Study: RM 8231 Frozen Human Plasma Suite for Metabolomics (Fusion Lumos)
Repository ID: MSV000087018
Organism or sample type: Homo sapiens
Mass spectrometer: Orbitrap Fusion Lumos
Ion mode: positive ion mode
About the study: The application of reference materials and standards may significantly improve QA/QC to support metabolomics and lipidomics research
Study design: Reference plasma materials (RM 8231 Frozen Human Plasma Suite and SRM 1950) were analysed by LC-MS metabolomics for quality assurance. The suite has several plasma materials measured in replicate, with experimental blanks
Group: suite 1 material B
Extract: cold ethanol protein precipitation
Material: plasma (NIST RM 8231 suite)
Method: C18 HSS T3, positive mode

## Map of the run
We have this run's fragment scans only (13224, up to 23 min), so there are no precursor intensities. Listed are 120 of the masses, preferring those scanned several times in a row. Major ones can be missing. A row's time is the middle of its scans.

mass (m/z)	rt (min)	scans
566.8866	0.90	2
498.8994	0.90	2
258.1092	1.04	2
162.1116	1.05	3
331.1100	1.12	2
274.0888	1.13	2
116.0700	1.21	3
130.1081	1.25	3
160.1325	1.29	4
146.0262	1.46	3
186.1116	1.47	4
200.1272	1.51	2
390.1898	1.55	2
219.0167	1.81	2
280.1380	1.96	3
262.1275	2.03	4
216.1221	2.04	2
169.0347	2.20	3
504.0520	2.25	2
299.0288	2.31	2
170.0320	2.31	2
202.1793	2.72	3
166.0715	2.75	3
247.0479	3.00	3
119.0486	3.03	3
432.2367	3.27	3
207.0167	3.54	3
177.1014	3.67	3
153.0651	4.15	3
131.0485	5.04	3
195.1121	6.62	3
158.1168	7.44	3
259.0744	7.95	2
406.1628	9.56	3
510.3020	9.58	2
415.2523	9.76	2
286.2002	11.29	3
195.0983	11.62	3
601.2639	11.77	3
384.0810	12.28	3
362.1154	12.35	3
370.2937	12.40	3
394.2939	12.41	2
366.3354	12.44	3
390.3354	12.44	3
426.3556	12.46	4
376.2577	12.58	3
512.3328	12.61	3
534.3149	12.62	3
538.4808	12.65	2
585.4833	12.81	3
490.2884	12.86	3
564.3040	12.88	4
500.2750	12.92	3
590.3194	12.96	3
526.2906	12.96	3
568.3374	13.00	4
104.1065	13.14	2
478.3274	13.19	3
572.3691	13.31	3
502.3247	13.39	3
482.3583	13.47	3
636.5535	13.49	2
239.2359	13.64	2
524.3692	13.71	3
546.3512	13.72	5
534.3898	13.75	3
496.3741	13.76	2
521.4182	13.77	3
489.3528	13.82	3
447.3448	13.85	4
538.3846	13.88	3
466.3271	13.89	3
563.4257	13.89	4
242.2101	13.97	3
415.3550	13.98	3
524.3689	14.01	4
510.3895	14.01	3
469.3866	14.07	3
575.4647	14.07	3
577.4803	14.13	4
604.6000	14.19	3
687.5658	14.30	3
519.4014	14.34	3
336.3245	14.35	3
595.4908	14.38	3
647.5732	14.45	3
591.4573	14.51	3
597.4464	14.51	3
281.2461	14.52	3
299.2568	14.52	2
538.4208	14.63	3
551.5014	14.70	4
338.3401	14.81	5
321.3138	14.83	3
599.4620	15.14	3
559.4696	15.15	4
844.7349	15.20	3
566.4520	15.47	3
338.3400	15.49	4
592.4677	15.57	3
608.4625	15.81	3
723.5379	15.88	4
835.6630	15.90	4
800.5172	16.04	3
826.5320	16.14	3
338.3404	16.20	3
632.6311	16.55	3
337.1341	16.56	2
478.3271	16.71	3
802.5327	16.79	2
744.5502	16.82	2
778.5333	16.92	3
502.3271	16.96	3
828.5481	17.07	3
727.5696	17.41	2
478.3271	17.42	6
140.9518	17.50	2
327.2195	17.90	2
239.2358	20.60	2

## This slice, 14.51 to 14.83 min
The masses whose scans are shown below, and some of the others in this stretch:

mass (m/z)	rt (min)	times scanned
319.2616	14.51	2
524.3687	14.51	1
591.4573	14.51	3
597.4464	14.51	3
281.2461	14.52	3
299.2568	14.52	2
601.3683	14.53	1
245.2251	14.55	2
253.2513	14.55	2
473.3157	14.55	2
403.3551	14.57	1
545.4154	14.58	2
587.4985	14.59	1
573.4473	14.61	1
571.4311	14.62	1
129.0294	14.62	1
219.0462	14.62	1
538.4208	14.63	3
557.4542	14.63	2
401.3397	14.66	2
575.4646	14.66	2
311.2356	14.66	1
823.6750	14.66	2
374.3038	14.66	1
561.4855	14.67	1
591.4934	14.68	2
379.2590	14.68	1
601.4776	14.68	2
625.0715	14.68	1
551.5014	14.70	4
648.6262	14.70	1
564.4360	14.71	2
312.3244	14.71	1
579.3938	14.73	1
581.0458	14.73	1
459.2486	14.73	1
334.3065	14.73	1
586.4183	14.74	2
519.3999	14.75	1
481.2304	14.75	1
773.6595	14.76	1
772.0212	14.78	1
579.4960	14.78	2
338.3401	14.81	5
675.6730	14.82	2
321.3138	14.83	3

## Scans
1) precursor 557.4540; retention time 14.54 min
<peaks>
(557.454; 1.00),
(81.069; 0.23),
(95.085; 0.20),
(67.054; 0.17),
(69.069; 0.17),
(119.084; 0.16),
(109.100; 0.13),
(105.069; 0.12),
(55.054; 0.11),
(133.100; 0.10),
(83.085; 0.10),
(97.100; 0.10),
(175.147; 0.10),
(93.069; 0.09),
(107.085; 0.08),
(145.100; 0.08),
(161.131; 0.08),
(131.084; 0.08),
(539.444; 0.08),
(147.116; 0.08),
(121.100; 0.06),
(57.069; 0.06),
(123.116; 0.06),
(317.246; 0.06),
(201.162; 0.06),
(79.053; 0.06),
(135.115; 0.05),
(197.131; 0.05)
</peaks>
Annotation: Assigned product ions: 119.084 C9H11+, 109.100 C8H13+, 95.085 C7H11+, 81.069 C6H9+, 69.069 C5H9+, 67.054 C5H7+. Ion formula C36H61O4+; adduct and structure open. Likely class: Fatty Acyls.

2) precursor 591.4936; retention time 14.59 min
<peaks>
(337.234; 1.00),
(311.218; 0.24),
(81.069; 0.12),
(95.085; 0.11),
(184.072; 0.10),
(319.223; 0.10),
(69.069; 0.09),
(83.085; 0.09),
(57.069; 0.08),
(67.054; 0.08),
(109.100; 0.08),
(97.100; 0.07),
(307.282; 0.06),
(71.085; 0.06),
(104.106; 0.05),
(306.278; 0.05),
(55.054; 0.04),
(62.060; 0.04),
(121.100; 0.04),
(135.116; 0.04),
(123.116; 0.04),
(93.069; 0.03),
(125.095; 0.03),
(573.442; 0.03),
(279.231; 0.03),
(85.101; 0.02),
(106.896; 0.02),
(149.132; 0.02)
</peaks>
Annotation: Best ion formula, uncertain: C35H68NaO5+. A better scan would help confirm this.

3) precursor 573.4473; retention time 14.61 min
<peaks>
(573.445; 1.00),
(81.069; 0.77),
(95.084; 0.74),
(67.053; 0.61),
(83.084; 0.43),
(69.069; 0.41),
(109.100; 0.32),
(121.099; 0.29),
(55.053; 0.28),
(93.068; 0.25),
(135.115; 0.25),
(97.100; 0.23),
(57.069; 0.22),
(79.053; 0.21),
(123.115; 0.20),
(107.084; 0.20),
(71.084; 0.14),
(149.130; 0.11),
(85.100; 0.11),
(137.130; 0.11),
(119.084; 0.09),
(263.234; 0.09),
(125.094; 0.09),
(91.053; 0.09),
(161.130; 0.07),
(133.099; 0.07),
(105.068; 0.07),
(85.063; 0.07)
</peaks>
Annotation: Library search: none. Formula: undetermined. Low-mass fragments fit 71.084 C5H11+, 69.069 C5H9+, 67.053 C5H7+, 57.069 C4H9+, 55.053 C4H7+.

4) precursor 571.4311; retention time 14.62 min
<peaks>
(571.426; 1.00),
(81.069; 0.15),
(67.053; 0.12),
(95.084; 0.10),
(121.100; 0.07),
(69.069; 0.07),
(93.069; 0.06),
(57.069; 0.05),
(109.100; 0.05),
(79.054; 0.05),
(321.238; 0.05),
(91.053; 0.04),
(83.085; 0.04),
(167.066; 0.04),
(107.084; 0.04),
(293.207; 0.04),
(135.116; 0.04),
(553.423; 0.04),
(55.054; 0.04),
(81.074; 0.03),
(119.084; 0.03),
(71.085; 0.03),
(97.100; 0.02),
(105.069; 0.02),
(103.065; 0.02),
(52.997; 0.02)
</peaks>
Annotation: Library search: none. Formula candidates: C34H60NaO5+ 0.30. Low-mass fragments fit 121.100 C9H13+, 95.084 C7H11+, 81.069 C6H9+, 69.069 C5H9+, 67.053 C5H7+.

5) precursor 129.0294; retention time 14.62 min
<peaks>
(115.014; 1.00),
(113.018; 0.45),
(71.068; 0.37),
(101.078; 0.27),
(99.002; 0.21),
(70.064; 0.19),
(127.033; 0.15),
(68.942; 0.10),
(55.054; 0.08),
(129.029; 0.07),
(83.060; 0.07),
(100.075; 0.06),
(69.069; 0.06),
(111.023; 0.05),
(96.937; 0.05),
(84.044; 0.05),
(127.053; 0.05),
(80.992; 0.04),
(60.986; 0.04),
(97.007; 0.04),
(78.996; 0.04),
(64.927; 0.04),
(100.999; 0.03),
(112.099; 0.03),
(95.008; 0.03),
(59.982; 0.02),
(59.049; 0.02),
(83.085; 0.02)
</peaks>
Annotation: Likely magnesium adduct ion: MgC6H5N2+.

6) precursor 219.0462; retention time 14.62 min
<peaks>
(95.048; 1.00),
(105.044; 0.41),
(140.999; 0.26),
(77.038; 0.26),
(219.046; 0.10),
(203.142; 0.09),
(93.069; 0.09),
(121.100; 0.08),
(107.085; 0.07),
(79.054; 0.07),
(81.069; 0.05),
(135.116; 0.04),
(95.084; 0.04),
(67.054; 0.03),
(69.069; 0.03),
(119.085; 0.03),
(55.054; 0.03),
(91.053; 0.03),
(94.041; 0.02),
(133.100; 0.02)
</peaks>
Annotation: Assigned product ions: 140.999 C6H5O2S+, 95.048 C6H7O+, 79.054 C6H7+, 77.038 C6H5+. [M+H]+ of C12H10O2S: Diphenylsulfone, O=S(=O)(c1ccccc1)c1ccccc1. Likely class: Benzene and substituted derivatives.
Possible structures for C12H10O2S [M+H]+ (probability): Diphenylsulfone, O=S(=O)(c1ccccc1)c1ccccc1 (94%); none of these (6%)

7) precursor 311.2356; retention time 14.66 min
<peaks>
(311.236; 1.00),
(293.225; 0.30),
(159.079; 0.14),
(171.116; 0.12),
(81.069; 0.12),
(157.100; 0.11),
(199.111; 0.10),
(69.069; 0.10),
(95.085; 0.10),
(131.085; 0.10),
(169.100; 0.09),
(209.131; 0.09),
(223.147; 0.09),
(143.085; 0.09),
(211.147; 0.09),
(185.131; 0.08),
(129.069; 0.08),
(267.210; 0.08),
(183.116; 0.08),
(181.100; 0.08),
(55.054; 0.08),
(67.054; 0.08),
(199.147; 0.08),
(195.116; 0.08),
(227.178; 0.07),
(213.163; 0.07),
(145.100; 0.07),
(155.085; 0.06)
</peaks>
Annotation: Peaks explained: 293.225 C22H29+, 171.116 C13H15+, 159.079 C11H11O+, 81.069 C6H9+. Ion formula C22H31O+; adduct and structure open.

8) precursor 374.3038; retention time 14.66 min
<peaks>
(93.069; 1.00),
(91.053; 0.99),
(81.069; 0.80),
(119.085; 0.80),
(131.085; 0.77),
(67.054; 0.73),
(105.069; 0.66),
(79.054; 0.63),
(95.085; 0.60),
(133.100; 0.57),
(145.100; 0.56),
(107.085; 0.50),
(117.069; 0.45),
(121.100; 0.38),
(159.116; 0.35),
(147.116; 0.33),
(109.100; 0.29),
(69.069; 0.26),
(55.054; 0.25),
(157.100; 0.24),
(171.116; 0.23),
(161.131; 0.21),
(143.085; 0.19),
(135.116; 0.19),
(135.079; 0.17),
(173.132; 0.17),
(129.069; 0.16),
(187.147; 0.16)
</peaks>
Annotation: Assigned product ions: 93.069 C7H9+, 91.053 C7H7+, 81.069 C6H9+. Ion formula C24H40NO2+; adduct and structure open.

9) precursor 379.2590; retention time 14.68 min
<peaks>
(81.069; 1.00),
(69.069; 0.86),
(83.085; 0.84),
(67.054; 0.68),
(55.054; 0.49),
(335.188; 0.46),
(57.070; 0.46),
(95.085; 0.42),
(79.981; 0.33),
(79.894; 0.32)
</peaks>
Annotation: Best ion formula, uncertain: C21H40KO3+. This ion alone may not settle the call.

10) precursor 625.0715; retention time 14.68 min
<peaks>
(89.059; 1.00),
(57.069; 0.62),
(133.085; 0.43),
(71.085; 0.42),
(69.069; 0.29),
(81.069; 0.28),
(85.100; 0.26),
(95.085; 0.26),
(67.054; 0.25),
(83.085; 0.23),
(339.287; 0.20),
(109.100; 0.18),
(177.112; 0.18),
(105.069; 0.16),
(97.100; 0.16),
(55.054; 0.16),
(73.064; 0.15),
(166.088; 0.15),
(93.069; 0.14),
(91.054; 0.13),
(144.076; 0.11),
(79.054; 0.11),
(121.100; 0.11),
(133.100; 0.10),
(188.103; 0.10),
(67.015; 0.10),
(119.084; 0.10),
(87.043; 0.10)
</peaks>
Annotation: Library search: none. Formula: undetermined. Low-mass fragments fit 133.085 C6H13O3+, 89.059 C4H9O2+, 71.085 C5H11+, 69.069 C5H9+, 57.069 C4H9+.

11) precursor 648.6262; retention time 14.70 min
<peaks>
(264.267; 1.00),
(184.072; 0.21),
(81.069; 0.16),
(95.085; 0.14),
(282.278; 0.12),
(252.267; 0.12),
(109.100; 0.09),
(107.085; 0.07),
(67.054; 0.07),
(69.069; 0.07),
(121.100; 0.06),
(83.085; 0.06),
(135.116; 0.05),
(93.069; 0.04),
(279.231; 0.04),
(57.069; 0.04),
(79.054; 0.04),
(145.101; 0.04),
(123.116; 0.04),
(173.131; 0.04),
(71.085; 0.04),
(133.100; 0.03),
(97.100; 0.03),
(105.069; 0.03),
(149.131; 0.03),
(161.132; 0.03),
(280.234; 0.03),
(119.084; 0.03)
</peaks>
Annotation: Fragment formulas: 282.278 C18H36NO+, 264.267 C18H34N+, 95.085 C7H11+, 81.069 C6H9+. ceramide; Cer 18:1;O2/24:1; C42H81NO3; [M+H]+.

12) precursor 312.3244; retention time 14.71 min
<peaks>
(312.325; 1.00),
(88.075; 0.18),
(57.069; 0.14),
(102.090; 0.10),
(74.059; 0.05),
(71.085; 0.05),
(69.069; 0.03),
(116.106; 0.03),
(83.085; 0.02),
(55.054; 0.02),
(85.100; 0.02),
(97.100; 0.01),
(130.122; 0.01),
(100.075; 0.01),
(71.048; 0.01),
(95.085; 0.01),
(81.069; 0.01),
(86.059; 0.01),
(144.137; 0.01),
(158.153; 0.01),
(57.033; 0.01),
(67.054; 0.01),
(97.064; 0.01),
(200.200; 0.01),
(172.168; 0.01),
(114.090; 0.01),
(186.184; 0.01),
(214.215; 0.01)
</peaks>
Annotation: Ion formula C20H42NO+; adduct and structure open.

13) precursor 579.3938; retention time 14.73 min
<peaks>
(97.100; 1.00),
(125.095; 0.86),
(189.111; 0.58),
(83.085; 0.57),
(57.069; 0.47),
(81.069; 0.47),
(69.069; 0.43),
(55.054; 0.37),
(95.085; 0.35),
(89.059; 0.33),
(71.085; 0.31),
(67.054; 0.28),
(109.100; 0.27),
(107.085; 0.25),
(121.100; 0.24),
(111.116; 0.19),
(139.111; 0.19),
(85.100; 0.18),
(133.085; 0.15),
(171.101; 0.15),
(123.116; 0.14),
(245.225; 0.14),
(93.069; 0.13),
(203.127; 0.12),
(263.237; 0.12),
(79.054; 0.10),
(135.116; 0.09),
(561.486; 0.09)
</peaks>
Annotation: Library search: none. Formula candidates: C27H55N4O9+ 0.08. Low-mass fragments fit 125.095 C8H13O+, 97.100 C7H13+, 83.085 C6H11+, 81.069 C6H9+, 57.069 C4H9+.

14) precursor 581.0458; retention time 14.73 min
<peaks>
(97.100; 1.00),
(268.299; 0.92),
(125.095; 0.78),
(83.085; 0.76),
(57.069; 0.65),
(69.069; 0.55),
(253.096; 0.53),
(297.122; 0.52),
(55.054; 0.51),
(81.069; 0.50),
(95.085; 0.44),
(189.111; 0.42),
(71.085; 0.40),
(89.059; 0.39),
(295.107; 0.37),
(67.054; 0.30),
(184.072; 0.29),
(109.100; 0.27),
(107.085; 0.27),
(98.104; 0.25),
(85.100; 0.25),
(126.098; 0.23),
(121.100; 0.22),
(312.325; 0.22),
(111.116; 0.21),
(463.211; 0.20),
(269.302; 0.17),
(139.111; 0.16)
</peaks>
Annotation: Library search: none. Formula: undetermined. Low-mass fragments fit 125.095 C8H13O+, 97.100 C7H13+, 83.085 C6H11+, 69.069 C5H9+, 57.069 C4H9+.

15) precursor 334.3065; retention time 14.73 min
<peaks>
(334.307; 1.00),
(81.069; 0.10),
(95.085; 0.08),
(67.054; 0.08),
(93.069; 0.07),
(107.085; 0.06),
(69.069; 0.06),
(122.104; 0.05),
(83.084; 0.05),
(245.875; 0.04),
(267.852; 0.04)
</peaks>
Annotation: Tentatively Icosanamide, CCCCCCCCCCCCCCCCCCCC(N)=O or a related isomer (C20H41NO, [M+Na]+). Likely class: Fatty Acyls. This ion alone may not settle the call.

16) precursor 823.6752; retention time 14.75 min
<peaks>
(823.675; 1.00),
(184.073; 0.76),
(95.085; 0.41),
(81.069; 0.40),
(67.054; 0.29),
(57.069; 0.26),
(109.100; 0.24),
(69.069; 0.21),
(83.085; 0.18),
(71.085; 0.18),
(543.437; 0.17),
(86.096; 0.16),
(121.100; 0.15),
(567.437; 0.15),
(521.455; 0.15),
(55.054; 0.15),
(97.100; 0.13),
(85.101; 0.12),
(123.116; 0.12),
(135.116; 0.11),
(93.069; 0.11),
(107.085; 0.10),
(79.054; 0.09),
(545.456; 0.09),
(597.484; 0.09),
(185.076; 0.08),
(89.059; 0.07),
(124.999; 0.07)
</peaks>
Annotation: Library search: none. Formula: undetermined. Low-mass fragments fit 109.100 C8H13+, 95.085 C7H11+, 81.069 C6H9+, 67.054 C5H7+, 57.069 C4H9+.

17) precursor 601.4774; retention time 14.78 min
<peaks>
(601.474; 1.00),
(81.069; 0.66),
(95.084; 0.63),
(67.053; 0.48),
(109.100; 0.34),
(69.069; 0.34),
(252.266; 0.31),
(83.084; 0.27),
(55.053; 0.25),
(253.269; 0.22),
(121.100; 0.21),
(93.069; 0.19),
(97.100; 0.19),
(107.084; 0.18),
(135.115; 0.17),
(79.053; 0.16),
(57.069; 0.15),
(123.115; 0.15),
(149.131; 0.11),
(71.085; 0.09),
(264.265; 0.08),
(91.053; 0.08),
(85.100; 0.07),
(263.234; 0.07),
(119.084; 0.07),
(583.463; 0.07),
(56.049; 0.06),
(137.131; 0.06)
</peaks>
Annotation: Best ion formula, uncertain: C36H66NaO5+.

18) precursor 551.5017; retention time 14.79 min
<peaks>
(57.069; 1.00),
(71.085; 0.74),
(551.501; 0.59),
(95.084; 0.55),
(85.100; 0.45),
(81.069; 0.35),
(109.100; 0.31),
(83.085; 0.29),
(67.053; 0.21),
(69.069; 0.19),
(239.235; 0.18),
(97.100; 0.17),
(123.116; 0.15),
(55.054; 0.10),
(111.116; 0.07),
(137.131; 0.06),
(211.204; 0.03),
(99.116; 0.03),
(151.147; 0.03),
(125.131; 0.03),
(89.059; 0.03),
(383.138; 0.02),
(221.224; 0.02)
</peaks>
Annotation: Fragment formulas: 95.084 C7H11+, 71.085 C5H11+, 57.069 C4H9+. Best ion formula, uncertain: C35H67O4+.

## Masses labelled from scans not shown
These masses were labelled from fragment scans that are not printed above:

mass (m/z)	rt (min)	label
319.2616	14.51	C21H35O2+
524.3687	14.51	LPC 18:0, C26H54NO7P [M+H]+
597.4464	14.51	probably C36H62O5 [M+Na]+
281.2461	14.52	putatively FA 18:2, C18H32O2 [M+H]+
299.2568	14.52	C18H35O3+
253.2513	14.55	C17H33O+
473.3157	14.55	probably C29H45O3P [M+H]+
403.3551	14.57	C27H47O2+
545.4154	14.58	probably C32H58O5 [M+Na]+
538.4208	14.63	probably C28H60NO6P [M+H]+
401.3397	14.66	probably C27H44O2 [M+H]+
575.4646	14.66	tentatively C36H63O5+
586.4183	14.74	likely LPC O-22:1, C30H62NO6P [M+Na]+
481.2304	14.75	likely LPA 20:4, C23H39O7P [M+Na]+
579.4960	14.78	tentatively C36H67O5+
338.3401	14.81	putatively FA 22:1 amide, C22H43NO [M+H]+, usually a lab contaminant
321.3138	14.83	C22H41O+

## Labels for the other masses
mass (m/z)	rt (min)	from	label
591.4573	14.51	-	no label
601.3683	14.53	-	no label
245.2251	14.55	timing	probably [M+H-2H2O]+ of the molecule that gives 281.2461 (putatively FA 18:2)
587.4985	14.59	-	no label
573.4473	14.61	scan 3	no label
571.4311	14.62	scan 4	no label
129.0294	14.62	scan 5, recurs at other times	probably a magnesium adduct ion (perhaps background, or a peak's tail)
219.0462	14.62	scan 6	Diphenylsulfone, C12H10O2S [M+H]+, usually a lab contaminant
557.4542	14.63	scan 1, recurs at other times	C36H61O4+ (perhaps background, or a peak's tail)
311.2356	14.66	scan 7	C22H31O+
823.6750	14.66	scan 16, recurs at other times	no label (perhaps background, or a peak's tail)
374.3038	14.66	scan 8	C24H40NO2+
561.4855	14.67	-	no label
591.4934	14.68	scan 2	tentatively C35H68NaO5+
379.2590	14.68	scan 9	tentatively C21H40KO3+
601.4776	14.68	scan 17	tentatively C36H66NaO5+
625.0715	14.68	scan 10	no label
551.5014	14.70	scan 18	tentatively C35H67O4+
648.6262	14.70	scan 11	Cer 18:1;O2/24:1, C42H81NO3 [M+H]+
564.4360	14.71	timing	probably [M+H]+ of the molecule that gives 586.4183 (likely LPC O-22:1)
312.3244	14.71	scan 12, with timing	probably [M+H]+ of the molecule that gives 334.3065 (tentatively Icosanamide or an isomer)
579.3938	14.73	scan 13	no label
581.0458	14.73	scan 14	no label
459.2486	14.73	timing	probably [M+H]+ of the molecule that gives 481.2304 (likely LPA 20:4)
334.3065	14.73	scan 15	tentatively Icosanamide or an isomer, C20H41NO [M+Na]+
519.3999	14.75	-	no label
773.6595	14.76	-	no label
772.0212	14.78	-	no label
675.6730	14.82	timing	probably [2M+H]+ of the molecule that gives 338.3401 (putatively FA 22:1 amide), usually a lab contaminant

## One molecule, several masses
- At 14.52 min, 2 masses probably come from one molecule, putatively FA 18:2 (C18H32O2): 281.2461 [M+H]+ and 245.2251 [M+H-2H2O]+.
- At 14.73 min, 2 masses probably come from one molecule, tentatively Icosanamide or an isomer (C20H41NO): 334.3065 [M+Na]+ and 312.3244 [M+H]+.
- At 14.74 min, 2 masses probably come from one molecule, likely LPC O-22:1 (C30H62NO6P): 586.4183 [M+Na]+ and 564.4360 [M+H]+.
- At 14.75 min, 2 masses probably come from one molecule, likely LPA 20:4 (C23H39O7P): 481.2304 [M+Na]+ and 459.2486 [M+H]+.
- At 14.81 min, 2 masses probably come from one molecule, putatively FA 22:1 amide (C22H43NO), usually a lab contaminant: 338.3401 [M+H]+ and 675.6730 [2M+H]+.